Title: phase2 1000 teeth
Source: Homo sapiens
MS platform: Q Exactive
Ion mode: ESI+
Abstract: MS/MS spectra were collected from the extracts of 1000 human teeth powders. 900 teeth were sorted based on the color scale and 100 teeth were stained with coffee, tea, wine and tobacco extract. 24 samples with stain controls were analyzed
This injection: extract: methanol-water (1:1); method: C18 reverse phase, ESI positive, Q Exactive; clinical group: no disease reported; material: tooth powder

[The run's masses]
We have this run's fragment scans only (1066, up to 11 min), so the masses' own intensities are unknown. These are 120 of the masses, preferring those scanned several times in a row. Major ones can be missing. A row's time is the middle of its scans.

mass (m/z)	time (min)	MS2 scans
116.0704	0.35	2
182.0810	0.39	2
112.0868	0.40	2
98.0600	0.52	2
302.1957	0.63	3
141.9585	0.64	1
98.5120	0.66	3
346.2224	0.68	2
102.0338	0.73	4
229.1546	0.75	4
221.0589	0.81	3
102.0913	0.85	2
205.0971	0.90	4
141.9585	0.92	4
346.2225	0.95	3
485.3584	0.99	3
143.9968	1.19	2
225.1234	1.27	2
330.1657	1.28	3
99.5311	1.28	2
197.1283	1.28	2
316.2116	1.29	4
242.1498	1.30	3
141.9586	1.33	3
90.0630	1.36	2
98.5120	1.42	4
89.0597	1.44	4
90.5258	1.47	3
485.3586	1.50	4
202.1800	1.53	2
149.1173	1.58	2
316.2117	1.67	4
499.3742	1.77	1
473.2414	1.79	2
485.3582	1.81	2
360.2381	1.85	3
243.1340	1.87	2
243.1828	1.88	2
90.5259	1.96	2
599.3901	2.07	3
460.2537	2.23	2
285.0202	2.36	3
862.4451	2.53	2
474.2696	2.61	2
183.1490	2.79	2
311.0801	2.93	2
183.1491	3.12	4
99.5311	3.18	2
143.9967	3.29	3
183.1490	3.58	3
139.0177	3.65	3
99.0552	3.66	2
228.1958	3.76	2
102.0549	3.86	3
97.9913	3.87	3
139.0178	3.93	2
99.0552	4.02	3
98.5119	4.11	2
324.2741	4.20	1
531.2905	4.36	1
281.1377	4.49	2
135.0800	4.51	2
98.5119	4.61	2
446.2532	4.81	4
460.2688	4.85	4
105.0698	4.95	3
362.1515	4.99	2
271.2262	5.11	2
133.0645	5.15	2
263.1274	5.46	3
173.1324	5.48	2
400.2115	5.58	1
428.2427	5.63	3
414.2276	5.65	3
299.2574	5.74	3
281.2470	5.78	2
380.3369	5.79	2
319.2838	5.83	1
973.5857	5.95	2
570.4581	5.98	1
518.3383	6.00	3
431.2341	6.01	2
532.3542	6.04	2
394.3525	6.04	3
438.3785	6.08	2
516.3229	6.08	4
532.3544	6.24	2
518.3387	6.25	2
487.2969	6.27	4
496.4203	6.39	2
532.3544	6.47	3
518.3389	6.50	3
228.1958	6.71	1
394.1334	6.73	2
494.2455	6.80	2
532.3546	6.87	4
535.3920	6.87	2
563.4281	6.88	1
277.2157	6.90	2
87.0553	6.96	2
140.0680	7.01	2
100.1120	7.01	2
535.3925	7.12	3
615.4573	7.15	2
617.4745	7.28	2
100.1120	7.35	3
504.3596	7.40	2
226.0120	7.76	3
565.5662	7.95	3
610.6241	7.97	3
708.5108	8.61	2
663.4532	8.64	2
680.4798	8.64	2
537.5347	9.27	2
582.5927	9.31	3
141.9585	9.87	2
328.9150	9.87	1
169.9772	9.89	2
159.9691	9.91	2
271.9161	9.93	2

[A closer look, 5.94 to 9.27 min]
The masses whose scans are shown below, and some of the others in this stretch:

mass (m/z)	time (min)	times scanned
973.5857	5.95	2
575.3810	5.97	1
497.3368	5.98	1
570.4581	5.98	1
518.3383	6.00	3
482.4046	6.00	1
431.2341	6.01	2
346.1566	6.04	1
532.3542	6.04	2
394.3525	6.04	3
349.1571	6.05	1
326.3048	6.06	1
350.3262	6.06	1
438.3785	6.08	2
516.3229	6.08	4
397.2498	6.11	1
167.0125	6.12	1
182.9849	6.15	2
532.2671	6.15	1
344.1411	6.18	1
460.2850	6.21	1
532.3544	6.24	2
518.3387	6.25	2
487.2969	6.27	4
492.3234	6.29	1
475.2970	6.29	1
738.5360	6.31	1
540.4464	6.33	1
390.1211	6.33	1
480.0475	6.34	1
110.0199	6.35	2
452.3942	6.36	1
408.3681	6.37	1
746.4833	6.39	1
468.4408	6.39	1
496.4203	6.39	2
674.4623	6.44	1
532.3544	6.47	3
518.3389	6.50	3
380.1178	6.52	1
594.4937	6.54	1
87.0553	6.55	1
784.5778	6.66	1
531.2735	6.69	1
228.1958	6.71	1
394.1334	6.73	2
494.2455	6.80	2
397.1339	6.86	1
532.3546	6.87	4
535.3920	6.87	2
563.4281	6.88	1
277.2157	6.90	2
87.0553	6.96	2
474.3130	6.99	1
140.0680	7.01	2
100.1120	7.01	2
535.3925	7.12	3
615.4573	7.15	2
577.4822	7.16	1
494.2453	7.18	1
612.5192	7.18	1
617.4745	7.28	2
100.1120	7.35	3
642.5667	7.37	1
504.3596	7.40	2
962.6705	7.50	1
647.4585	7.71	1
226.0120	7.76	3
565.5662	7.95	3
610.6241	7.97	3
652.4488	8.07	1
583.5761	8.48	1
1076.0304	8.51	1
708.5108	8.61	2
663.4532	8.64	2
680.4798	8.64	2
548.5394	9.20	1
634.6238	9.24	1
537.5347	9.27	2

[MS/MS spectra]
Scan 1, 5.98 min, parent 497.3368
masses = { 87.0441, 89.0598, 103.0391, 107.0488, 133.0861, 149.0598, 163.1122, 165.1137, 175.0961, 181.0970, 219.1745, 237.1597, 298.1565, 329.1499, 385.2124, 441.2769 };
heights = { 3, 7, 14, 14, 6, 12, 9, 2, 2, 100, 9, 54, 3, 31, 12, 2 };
Ion C30H45N2O4+; neutral C30H44N2O4, RDBE 10; structure open.
Peak formulas, by exact mass: 103.0391 C4H7O3+; 107.0488 C7H7O+; 149.0598 C9H9O2+; 163.1122 C11H15O+; 181.0970 C9H13N2O2+; 219.1745 C15H23O+; 237.1597 C13H21N2O2+; 329.1499 C18H21N2O4+; 385.2124 C22H29N2O4+

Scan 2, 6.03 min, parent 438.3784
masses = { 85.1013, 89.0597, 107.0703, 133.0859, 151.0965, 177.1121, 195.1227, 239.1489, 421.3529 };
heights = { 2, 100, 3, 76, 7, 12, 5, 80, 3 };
C23H52NO6+; most likely C23H48O6 as [M+NH4]+. No structure assigned. Confidence 0.89.
Peak formulas, by exact mass: 151.0965 C6H15O4+; 195.1227 C8H19O5+; 239.1489 C10H23O6+
Ranked candidates for C23H48O6 [M+NH4]+: 2-[2-[2-[2-(2-tridecoxyethoxy)ethoxy]ethoxy]ethoxy]ethanol, CCCCCCCCCCCCCOCCOCCOCCOCCOCCO (20%); CCCCCCCCCCCC(C)OCCOCCOCCOCCOCCO (in silico) (11%); something else (69%)

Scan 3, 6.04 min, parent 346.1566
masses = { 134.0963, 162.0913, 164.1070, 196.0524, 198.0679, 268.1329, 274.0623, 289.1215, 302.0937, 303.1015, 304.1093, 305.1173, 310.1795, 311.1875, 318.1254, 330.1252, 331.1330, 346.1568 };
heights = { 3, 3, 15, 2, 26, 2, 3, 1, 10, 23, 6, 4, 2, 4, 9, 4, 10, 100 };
C20H25ClNO2+; most likely C20H24ClNO2 as [M+H]+. No structure assigned. Confidence 0.81.
Peak formulas, by exact mass: 134.0963 C9H12N+; 162.0913 C10H12NO+; 164.1070 C10H14NO+; 196.0524 C10H11ClNO+; 198.0679 C10H13ClNO+; 268.1329 C17H18NO2+; 274.0623 C15H13ClNO2+; 302.0937 C17H17ClNO2+; 303.1015 C17H18ClNO2+•; 304.1093 C17H19ClNO2+; 305.1173 C17H20ClNO2+•; 310.1795 C20H24NO2+; 311.1875 C20H25NO2+•; 318.1254 C18H21ClNO2+; 330.1252 C19H21ClNO2+; 331.1330 C19H22ClNO2+•; 346.1568 C20H25ClNO2+ (precursor)
Ranked candidates for C20H24ClNO2 [M+H]+: CC1=CC(=O)C(C(C)C)=CC1=Nc1cc(C(C)C)c(O)c(Cl)c1C (in silico) (11%); something else (89%)

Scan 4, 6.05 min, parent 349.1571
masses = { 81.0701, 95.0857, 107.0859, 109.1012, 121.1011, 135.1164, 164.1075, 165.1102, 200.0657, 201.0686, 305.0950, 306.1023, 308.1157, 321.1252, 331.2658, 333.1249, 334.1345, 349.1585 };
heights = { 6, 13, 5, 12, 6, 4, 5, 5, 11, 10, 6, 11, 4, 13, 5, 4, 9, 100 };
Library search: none. No formula scored well. Mass differences fit C2H4 to 321.1252. Fragments with one fitting formula: 164.1075 C10H14NO+, 135.1164 C10H15+, 121.1011 C9H13+, 109.1012 C8H13+, 107.0859 C8H11+, 95.0857 C7H11+, 81.0701 C6H9+.

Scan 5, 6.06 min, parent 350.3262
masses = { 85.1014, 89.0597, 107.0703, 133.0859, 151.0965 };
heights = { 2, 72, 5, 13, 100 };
[M+NH4]+ of C19H40O4; a weak lead is 2-[2-(2-tridecoxyethoxy)ethoxy]ethanol, CCCCCCCCCCCCCOCCOCCOCCO or something close to it. Confidence 0.50.
Peak formulas, by exact mass: 107.0703 C4H11O3+; 151.0965 C6H15O4+

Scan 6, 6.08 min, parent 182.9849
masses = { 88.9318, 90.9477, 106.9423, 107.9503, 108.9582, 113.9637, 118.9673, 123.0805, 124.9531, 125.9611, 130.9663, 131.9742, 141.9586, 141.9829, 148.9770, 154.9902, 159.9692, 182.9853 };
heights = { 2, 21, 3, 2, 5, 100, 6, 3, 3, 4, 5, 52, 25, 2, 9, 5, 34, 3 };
Reads as inorganic or metal-containing ion. Confidence 0.80.

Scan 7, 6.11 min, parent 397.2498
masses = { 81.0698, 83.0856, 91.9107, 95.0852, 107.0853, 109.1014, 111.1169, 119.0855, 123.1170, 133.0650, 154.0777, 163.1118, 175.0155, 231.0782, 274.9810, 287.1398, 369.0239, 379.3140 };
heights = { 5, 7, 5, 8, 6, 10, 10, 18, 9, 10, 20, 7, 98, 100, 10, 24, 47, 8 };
Tentative composition C24H38KO2+. Another ion of the same compound would help confirm this. Confidence 0.78.
Peak formulas, by exact mass: 81.0698 C6H9+; 83.0856 C6H11+; 95.0852 C7H11+; 107.0853 C8H11+; 109.1014 C8H13+; 111.1169 C8H15+; 119.0855 C9H11+; 123.1170 C9H15+; 133.0650 C9H9O+; 154.0777 C12H10+•; 163.1118 C11H15O+; 175.0155 C8H8KO2+; 231.0782 C12H16KO2+; 287.1398 C16H24KO2+

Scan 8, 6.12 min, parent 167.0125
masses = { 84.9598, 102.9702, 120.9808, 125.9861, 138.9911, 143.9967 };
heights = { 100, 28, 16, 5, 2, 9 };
Reads as inorganic or metal-containing ion. Confidence 0.80.

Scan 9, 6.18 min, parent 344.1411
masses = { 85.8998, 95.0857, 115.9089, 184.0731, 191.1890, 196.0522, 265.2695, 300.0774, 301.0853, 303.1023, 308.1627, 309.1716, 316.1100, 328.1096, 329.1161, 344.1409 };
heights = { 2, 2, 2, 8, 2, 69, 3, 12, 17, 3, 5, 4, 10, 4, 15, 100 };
Tentative composition C20H23ClNO2+. Another ion of the same compound would help confirm this. Confidence 0.60.
Peak formulas, by exact mass: 196.0522 C10H11ClNO+; 300.0774 C17H15ClNO2+; 301.0853 C17H16ClNO2+•; 316.1100 C18H19ClNO2+; 328.1096 C19H19ClNO2+; 344.1409 C20H23ClNO2+ (precursor)

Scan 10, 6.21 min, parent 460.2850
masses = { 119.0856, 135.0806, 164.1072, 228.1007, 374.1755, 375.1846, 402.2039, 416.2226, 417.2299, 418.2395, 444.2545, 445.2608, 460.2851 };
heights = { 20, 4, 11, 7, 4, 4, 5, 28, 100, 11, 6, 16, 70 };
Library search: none. No formula scored well. Mass differences fit C3H6 to 418.2395. Fragments with one fitting formula: 164.1072 C10H14NO+, 119.0856 C9H11+.

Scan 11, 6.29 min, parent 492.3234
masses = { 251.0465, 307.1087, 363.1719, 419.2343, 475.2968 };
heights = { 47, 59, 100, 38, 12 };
Tentatively bis(2,4-ditert-butylphenyl) hydrogen phosphate, CC(C)(C)c1ccc(OP(=O)(O)Oc2ccc(C(C)(C)C)cc2C(C)(C)C)c(C(C)(C)C)c1 (C28H43O4P, [M+NH4]+). Confidence 0.64.
Peak formulas, by exact mass: 251.0465 C12H12O4P+; 307.1087 C16H20O4P+; 363.1719 C20H28O4P+; 419.2343 C24H36O4P+; 475.2968 C28H44O4P+
Ranked candidates for C28H43O4P [M+NH4]+: bis(2,4-ditert-butylphenyl) hydrogen phosphate, CC(C)(C)c1ccc(OP(=O)(O)Oc2ccc(C(C)(C)C)cc2C(C)(C)C)c(C(C)(C)C)c1 (64%); bis(2,6-ditert-butylphenyl) hydrogen phosphate, CC(C)(C)c1cccc(C(C)(C)C)c1OP(=O)(O)Oc1c(C(C)(C)C)cccc1C(C)(C)C (4%); bis(3,5-ditert-butylphenyl) hydrogen phosphate, CC(C)(C)c1cc(OP(=O)(O)Oc2cc(C(C)(C)C)cc(C(C)(C)C)c2)cc(C(C)(C)C)c1 (3%); something else (29%)

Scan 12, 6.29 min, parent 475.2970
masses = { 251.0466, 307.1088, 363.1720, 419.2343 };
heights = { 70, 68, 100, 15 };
Comes out with scan 11, and the two masses fit one molecule, C28H43O4P, as [M+NH4]+ there and [M+H]+ here. Tentatively bis(2,4-ditert-butylphenyl) hydrogen phosphate, CC(C)(C)c1ccc(OP(=O)(O)Oc2ccc(C(C)(C)C)cc2C(C)(C)C)c(C(C)(C)C)c1 (C28H43O4P, [M+H]+). Confidence 0.51. Likely class: Organic phosphoric acids and derivatives.
Peak formulas, by exact mass: 251.0466 C12H12O4P+; 307.1088 C16H20O4P+; 363.1720 C20H28O4P+; 419.2343 C24H36O4P+
Ranked candidates for C28H43O4P [M+H]+: bis(2,4-ditert-butylphenyl) hydrogen phosphate, CC(C)(C)c1ccc(OP(=O)(O)Oc2ccc(C(C)(C)C)cc2C(C)(C)C)c(C(C)(C)C)c1 (51%); something else (49%)

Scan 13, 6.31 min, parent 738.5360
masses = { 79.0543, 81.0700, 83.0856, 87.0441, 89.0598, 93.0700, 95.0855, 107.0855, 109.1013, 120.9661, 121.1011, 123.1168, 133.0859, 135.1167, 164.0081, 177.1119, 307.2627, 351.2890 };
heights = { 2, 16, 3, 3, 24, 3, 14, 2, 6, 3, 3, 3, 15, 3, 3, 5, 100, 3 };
[M+NH4]+ of C38H72O12; a weak lead is CCCCCC=CCC=CCCCCCCCC(=O)OCCOCCOCCOCCOCCOCCOCCOCCOCCOCCO or something close to it. Confidence 0.65.
Peak formulas, by exact mass: 81.0700 C6H9+; 89.0598 C4H9O2+; 95.0855 C7H11+; 109.1013 C8H13+; 133.0859 C6H13O3+; 177.1119 C8H17O4+; 307.2627 C20H35O2+

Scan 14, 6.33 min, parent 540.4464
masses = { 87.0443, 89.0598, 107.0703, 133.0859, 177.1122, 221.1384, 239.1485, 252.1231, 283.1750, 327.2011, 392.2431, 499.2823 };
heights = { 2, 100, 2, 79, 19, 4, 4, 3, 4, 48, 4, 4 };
[M+NH4]+ of C28H58O8; a weak lead is CCCCCCCCCCCCCCOCCOCCOCCOCCOCCOCCOCCO or something close to it. Confidence 0.61.
Peak formulas, by exact mass: 239.1485 C10H23O6+; 283.1750 C12H27O7+; 327.2011 C14H31O8+

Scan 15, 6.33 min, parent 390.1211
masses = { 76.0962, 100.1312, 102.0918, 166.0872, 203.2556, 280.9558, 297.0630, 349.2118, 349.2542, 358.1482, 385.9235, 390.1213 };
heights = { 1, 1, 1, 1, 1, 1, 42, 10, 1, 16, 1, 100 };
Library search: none. Candidate ion formulas, none certain: C16H24NO8S+ 0.60. Under C16H24NO8S+: fragment formulas: 358.1482 C16H24NO8+, 297.0630 C10H17O8S+.

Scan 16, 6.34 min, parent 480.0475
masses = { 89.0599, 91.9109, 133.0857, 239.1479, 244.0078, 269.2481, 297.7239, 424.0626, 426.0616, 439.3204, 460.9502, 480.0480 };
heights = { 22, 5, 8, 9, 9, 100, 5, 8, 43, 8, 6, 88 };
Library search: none. No formula scored well. Fragments with one fitting formula: 133.0857 C6H13O3+, 89.0599 C4H9O2+. Commonly read as 89.0599 (polyethylene glycol unit), though other structures fit.

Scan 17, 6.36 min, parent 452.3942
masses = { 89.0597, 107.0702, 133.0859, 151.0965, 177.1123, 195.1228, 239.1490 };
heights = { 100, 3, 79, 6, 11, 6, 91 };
[M+NH4]+ of C24H50O6; probably CCCCCCCCCCCCCCOCCOCCOCCOCCOCCO or a near isomer. Confidence 0.75.
Peak formulas, by exact mass: 151.0965 C6H15O4+; 195.1228 C8H19O5+; 239.1490 C10H23O6+

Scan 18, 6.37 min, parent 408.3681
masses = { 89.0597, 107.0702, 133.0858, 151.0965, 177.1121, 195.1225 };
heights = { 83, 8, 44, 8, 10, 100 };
[M+NH4]+ of C22H46O5; a weak lead is 2-[2-[2-(2-tetradecoxyethoxy)ethoxy]ethoxy]ethanol, CCCCCCCCCCCCCCOCCOCCOCCOCCO or something close to it. Confidence 0.65.
Peak formulas, by exact mass: 107.0702 C4H11O3+; 151.0965 C6H15O4+; 195.1225 C8H19O5+

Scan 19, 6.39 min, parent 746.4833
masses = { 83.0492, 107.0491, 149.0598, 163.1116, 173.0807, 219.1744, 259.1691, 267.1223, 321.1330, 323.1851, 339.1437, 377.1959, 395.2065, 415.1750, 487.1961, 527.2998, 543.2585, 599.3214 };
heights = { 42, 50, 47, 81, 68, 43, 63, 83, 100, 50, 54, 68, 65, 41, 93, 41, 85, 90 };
C42H68NO10+; most likely C42H64O10 as [M+NH4]+. No structure assigned. Confidence 0.88. Likely class: Benzene and substituted derivatives.
Peak formulas, by exact mass: 83.0492 C5H7O+; 107.0491 C7H7O+; 149.0598 C9H9O2+; 163.1116 C11H15O+; 173.0807 C8H13O4+; 219.1744 C15H23O+; 259.1691 C17H23O2+; 267.1223 C14H19O5+; 321.1330 C17H21O6+; 323.1851 C18H27O5+; 339.1437 C17H23O7+; 377.1959 C21H29O6+; 395.2065 C21H31O7+; 415.1750 C23H27O7+; 527.2998 C31H43O7+
Ranked candidates for C42H64O10 [M+NH4]+: CC(C)(C)c1cc(CCC(=O)OCC(CO)(COC(=O)CCO)COC(=O)CCc2cc(C(C)(C)C)c(O)c(C(C)(C)C)c2)cc(C(C)(C)C)c1O (in silico) (6%); CC(C)(C)c1cc(CCC(=O)OCC(CO)(COCCC(=O)O)COC(=O)CCc2cc(C(C)(C)C)c(O)c(C(C)(C)C)c2)cc(C(C)(C)C)c1O (in silico) (6%); something else (88%)

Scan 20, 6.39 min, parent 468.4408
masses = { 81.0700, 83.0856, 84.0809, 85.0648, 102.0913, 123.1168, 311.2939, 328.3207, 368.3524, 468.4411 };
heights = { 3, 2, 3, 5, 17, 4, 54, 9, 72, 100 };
[M+H]+ of C29H57NO3; probably CCCCCCCCCCCCCCCCCC(=O)OCCN1C(C)(C)CC(O)CC1(C)C or a near isomer. Confidence 0.71.
Peak formulas, by exact mass: 81.0700 C6H9+; 84.0809 C5H10N+; 85.0648 C5H9O+; 102.0913 C5H12NO+; 123.1168 C9H15+; 311.2939 C20H39O2+; 328.3207 C20H42NO2+; 368.3524 C23H46NO2+; 468.4411 C29H58NO3+ (precursor)

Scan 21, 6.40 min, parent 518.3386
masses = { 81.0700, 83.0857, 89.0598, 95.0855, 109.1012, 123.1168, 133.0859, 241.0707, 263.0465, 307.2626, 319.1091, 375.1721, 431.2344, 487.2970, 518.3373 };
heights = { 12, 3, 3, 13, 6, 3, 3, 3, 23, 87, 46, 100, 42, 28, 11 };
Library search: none. Candidate ion formulas, none certain: C30H49NO4P+ 0.35. Mass differences fit CH5N to 487.2970. Fragments with one fitting formula: 109.1012 C8H13+, 95.0855 C7H11+, 81.0700 C6H9+.

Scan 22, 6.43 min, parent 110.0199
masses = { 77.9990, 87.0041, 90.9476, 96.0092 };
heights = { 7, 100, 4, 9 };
Reads as inorganic or metal-containing ion. Confidence 0.92.

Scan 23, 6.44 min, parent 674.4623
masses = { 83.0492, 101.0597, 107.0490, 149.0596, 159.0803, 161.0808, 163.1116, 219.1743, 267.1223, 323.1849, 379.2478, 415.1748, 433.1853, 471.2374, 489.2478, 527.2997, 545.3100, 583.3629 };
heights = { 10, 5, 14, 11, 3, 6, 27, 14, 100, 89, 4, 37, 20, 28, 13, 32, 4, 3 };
[M+NH4]+ of C39H60O8, probably CC(C)(C)c1cc(CCC(=O)OCC(CO)(CO)COC(=O)CCc2cc(C(C)(C)C)c(O)c(C(C)(C)C)c2)cc(C(C)(C)C)c1O. Confidence 0.77. Likely class: Benzene and substituted derivatives.
Peak formulas, by exact mass: 83.0492 C5H7O+; 101.0597 C5H9O2+; 107.0490 C7H7O+ hydroxybenzyl; 149.0596 C9H9O2+; 161.0808 C7H13O4+; 163.1116 C11H15O+; 219.1743 C15H23O+ (*Cc1cc(C(C)(C)C)c(O)c(C(C)(C)C)c1); 267.1223 C14H19O5+; 323.1849 C18H27O5+; 379.2478 C22H35O5+; 433.1853 C23H29O8+; 489.2478 C27H37O8+; 545.3100 C31H45O8+
Ranked candidates for C39H60O8 [M+NH4]+: CC(C)(C)c1cc(CCC(=O)OCC(CO)(CO)COC(=O)CCc2cc(C(C)(C)C)c(O)c(C(C)(C)C)c2)cc(C(C)(C)C)c1O (77%); something else (23%)

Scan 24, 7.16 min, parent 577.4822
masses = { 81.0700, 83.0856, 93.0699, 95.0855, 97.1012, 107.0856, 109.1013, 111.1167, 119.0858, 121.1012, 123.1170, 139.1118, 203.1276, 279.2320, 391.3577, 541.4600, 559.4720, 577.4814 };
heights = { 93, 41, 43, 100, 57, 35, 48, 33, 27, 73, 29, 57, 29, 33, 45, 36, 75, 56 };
Composition C36H65O5+; not identified further. Confidence 0.94.
Peak formulas, by exact mass: 81.0700 C6H9+; 83.0856 C6H11+; 93.0699 C7H9+; 95.0855 C7H11+; 97.1012 C7H13+; 107.0856 C8H11+; 109.1013 C8H13+; 111.1167 C8H15+; 119.0858 C9H11+; 121.1012 C9H13+; 123.1170 C9H15+; 139.1118 C9H15O+; 203.1276 C10H19O4+; 279.2320 C18H31O2+; 391.3577 C26H47O2+; 541.4600 C36H61O3+; 559.4720 C36H63O4+; 577.4814 C36H65O5+ (precursor)

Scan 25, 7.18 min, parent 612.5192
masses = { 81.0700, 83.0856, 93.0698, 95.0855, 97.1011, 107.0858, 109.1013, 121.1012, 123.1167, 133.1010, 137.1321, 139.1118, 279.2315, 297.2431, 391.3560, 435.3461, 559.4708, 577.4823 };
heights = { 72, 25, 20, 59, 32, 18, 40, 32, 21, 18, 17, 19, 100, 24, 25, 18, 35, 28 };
Likely the lipid FA 36:3;O4 (C36H66O6, [M+NH4]+). Confidence 0.79.
Peak formulas, by exact mass: 81.0700 C6H9+; 83.0856 C6H11+; 93.0698 C7H9+; 95.0855 C7H11+; 97.1011 C7H13+; 107.0858 C8H11+; 109.1013 C8H13+; 121.1012 C9H13+; 123.1167 C9H15+; 133.1010 C10H13+; 137.1321 C10H17+; 139.1118 C9H15O+; 279.2315 C18H31O2+; 297.2431 C18H33O3+; 391.3560 C26H47O2+; 559.4708 C36H63O4+; 577.4823 C36H65O5+

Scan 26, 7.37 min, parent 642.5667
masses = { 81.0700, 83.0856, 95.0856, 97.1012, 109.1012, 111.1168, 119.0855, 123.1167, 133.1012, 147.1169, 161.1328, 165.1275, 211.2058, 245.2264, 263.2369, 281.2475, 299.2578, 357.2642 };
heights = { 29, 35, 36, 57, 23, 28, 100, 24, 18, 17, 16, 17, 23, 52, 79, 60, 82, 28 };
Tentative composition C38H76NO6+. Confidence 0.60.
Peak formulas, by exact mass: 81.0700 C6H9+; 83.0856 C6H11+; 95.0856 C7H11+; 97.1012 C7H13+; 109.1012 C8H13+; 111.1168 C8H15+; 119.0855 C9H11+; 123.1167 C9H15+; 133.1012 C10H13+; 147.1169 C11H15+; 161.1328 C12H17+; 165.1275 C11H17O+; 211.2058 C14H27O+; 245.2264 C18H29+; 263.2369 C18H31O+; 281.2475 C18H33O2+; 299.2578 C18H35O3+; 357.2642 C20H37O5+

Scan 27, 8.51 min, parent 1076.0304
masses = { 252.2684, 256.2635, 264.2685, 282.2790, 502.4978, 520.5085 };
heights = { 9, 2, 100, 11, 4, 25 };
Composition C68H135N2O6+; not identified further. Confidence 1.00.
Peak formulas, by exact mass: 252.2684 C17H34N+; 264.2685 C18H34N+; 282.2790 C18H36NO+

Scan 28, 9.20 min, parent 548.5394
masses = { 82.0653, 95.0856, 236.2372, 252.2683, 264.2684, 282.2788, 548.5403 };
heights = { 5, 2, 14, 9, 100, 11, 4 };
Cer 18:1;O2/18:0, C36H71NO3, [M+H-H2O]+; ceramide by its class-specific fragments. Double-bond positions are not determined.
Peak formulas, by exact mass: 82.0653 C5H8N+; 236.2372 C16H30N+; 252.2683 C17H34N+; 264.2684 C18H34N+; 282.2788 C18H36NO+; 548.5403 C36H70NO2+ (precursor)

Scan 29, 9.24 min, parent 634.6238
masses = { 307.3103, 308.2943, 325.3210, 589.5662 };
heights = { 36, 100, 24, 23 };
Tentative composition C40H80N3O2+. Confidence 0.68.
Peak formulas, by exact mass: 307.3103 C20H39N2+; 308.2943 C20H38NO+; 325.3210 C20H41N2O+; 589.5662 C38H73N2O2+

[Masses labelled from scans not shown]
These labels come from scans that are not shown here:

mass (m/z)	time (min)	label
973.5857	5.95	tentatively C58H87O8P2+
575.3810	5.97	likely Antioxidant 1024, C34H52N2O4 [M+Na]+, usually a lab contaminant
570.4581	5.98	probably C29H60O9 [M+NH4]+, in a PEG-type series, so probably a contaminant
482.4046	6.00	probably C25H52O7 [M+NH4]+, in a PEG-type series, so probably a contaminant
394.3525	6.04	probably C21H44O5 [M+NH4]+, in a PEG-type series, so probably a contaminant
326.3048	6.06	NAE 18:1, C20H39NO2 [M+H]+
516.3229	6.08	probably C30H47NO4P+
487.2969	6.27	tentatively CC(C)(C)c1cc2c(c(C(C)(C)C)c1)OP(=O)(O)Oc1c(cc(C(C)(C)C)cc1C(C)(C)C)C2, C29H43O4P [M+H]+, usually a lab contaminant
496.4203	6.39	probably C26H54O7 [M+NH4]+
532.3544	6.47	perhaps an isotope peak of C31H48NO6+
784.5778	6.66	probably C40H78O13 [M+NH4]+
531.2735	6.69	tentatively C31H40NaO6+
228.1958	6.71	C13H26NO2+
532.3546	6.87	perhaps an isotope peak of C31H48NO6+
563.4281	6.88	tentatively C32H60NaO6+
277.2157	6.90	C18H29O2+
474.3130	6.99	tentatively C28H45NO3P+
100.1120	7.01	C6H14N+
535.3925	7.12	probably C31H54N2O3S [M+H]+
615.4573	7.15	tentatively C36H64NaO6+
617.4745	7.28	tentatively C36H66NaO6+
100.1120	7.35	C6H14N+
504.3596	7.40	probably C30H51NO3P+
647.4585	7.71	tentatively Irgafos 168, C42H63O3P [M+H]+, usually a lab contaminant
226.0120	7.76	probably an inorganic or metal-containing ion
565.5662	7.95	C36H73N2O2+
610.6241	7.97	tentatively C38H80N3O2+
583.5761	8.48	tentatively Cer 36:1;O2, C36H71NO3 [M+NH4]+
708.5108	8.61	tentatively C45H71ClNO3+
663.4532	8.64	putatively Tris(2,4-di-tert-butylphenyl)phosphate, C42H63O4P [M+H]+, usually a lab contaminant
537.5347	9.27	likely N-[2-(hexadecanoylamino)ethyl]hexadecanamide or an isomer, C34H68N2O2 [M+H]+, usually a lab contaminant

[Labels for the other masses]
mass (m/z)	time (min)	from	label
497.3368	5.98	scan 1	C30H45N2O4+
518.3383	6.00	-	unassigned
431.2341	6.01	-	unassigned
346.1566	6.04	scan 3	probably C20H24ClNO2 [M+H]+
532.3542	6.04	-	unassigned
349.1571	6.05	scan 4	unassigned
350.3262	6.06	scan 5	tentatively 2-[2-(2-tridecoxyethoxy)ethoxy]ethanol or an isomer, C19H40O4 [M+NH4]+, usually a lab contaminant
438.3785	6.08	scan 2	probably C23H48O6 [M+NH4]+, in a PEG-type series, so probably a contaminant
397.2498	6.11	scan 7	tentatively C24H38KO2+
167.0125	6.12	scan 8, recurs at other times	probably an inorganic or metal-containing ion (perhaps background, or a peak's tail)
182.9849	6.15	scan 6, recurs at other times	probably an inorganic or metal-containing ion (perhaps background, or a peak's tail)
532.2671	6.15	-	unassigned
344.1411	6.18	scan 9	tentatively C20H23ClNO2+
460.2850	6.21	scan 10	unassigned
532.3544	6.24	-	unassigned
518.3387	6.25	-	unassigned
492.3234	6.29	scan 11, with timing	probably [M+NH4]+ of the molecule that gives 475.2970 (C28H43O4P), usually a lab contaminant
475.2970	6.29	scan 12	tentatively bis(2,4-ditert-butylphenyl) hydrogen phosphate, C28H43O4P [M+H]+, usually a lab contaminant
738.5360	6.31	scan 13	tentatively CCCCCC=CCC=CCCCCCCCC(=O)OCCOCCOCCOCCOCCOCCOCCOCCOCCOCCO or an isomer, C38H72O12 [M+NH4]+, usually a lab contaminant
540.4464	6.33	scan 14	tentatively CCCCCCCCCCCCCCOCCOCCOCCOCCOCCOCCOCCO or an isomer, C28H58O8 [M+NH4]+, usually a lab contaminant
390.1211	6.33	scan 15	unassigned
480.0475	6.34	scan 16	unassigned
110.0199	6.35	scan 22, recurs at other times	probably an inorganic or metal-containing ion (perhaps background, or a peak's tail)
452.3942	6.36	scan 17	likely CCCCCCCCCCCCCCOCCOCCOCCOCCOCCO or an isomer, C24H50O6 [M+NH4]+, usually a lab contaminant
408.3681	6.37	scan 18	tentatively 2-[2-[2-(2-tetradecoxyethoxy)ethoxy]ethoxy]ethanol or an isomer, C22H46O5 [M+NH4]+, usually a lab contaminant
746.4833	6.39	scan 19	probably C42H64O10 [M+NH4]+
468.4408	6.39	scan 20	likely CCCCCCCCCCCCCCCCCC(=O)OCCN1C(C)(C)CC(O)CC1(C)C or an isomer, C29H57NO3 [M+H]+, usually a lab contaminant
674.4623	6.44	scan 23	likely CC(C)(C)c1cc(CCC(=O)OCC(CO)(CO)COC(=O)CCc2cc(C(C)(C)C)c(O)c(C(C)(C)C)c2)cc(C(C)(C)C)c1O, C39H60O8 [M+NH4]+, usually a lab contaminant
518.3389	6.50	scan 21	unassigned
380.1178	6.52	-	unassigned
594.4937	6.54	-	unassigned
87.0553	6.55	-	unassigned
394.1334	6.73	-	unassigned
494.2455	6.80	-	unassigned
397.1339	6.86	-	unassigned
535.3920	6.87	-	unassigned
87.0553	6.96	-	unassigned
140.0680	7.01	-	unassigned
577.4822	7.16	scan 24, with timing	probably [M+H-H2O]+ of the molecule that gives 612.5192 (likely FA 36:3;O4)
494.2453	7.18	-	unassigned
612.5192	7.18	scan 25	likely FA 36:3;O4, C36H66O6 [M+NH4]+
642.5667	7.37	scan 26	tentatively C38H76NO6+
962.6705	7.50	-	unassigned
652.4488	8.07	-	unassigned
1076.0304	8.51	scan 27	C68H135N2O6+
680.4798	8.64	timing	probably [M+NH4]+ of the molecule that gives 663.4532 (putatively Tris(2,4-di-tert-butylphenyl)phosphate), usually a lab contaminant
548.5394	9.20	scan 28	Cer 18:1;O2/18:0, C36H71NO3 [M+H-H2O]+
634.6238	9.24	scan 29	tentatively C40H80N3O2+

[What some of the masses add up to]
- At 6.29 min, 2 masses probably come from one molecule, tentatively bis(2,4-ditert-butylphenyl) hydrogen phosphate (C28H43O4P), usually a lab contaminant: 475.2970 [M+H]+ and 492.3234 [M+NH4]+.
- At 7.18 min, 2 masses probably come from one molecule, likely FA 36:3;O4 (C36H66O6): 612.5192 [M+NH4]+ and 577.4822 [M+H-H2O]+.
- At 8.64 min, 2 masses probably come from one molecule, putatively Tris(2,4-di-tert-butylphenyl)phosphate (C42H63O4P), usually a lab contaminant: 663.4532 [M+H]+ and 680.4798 [M+NH4]+.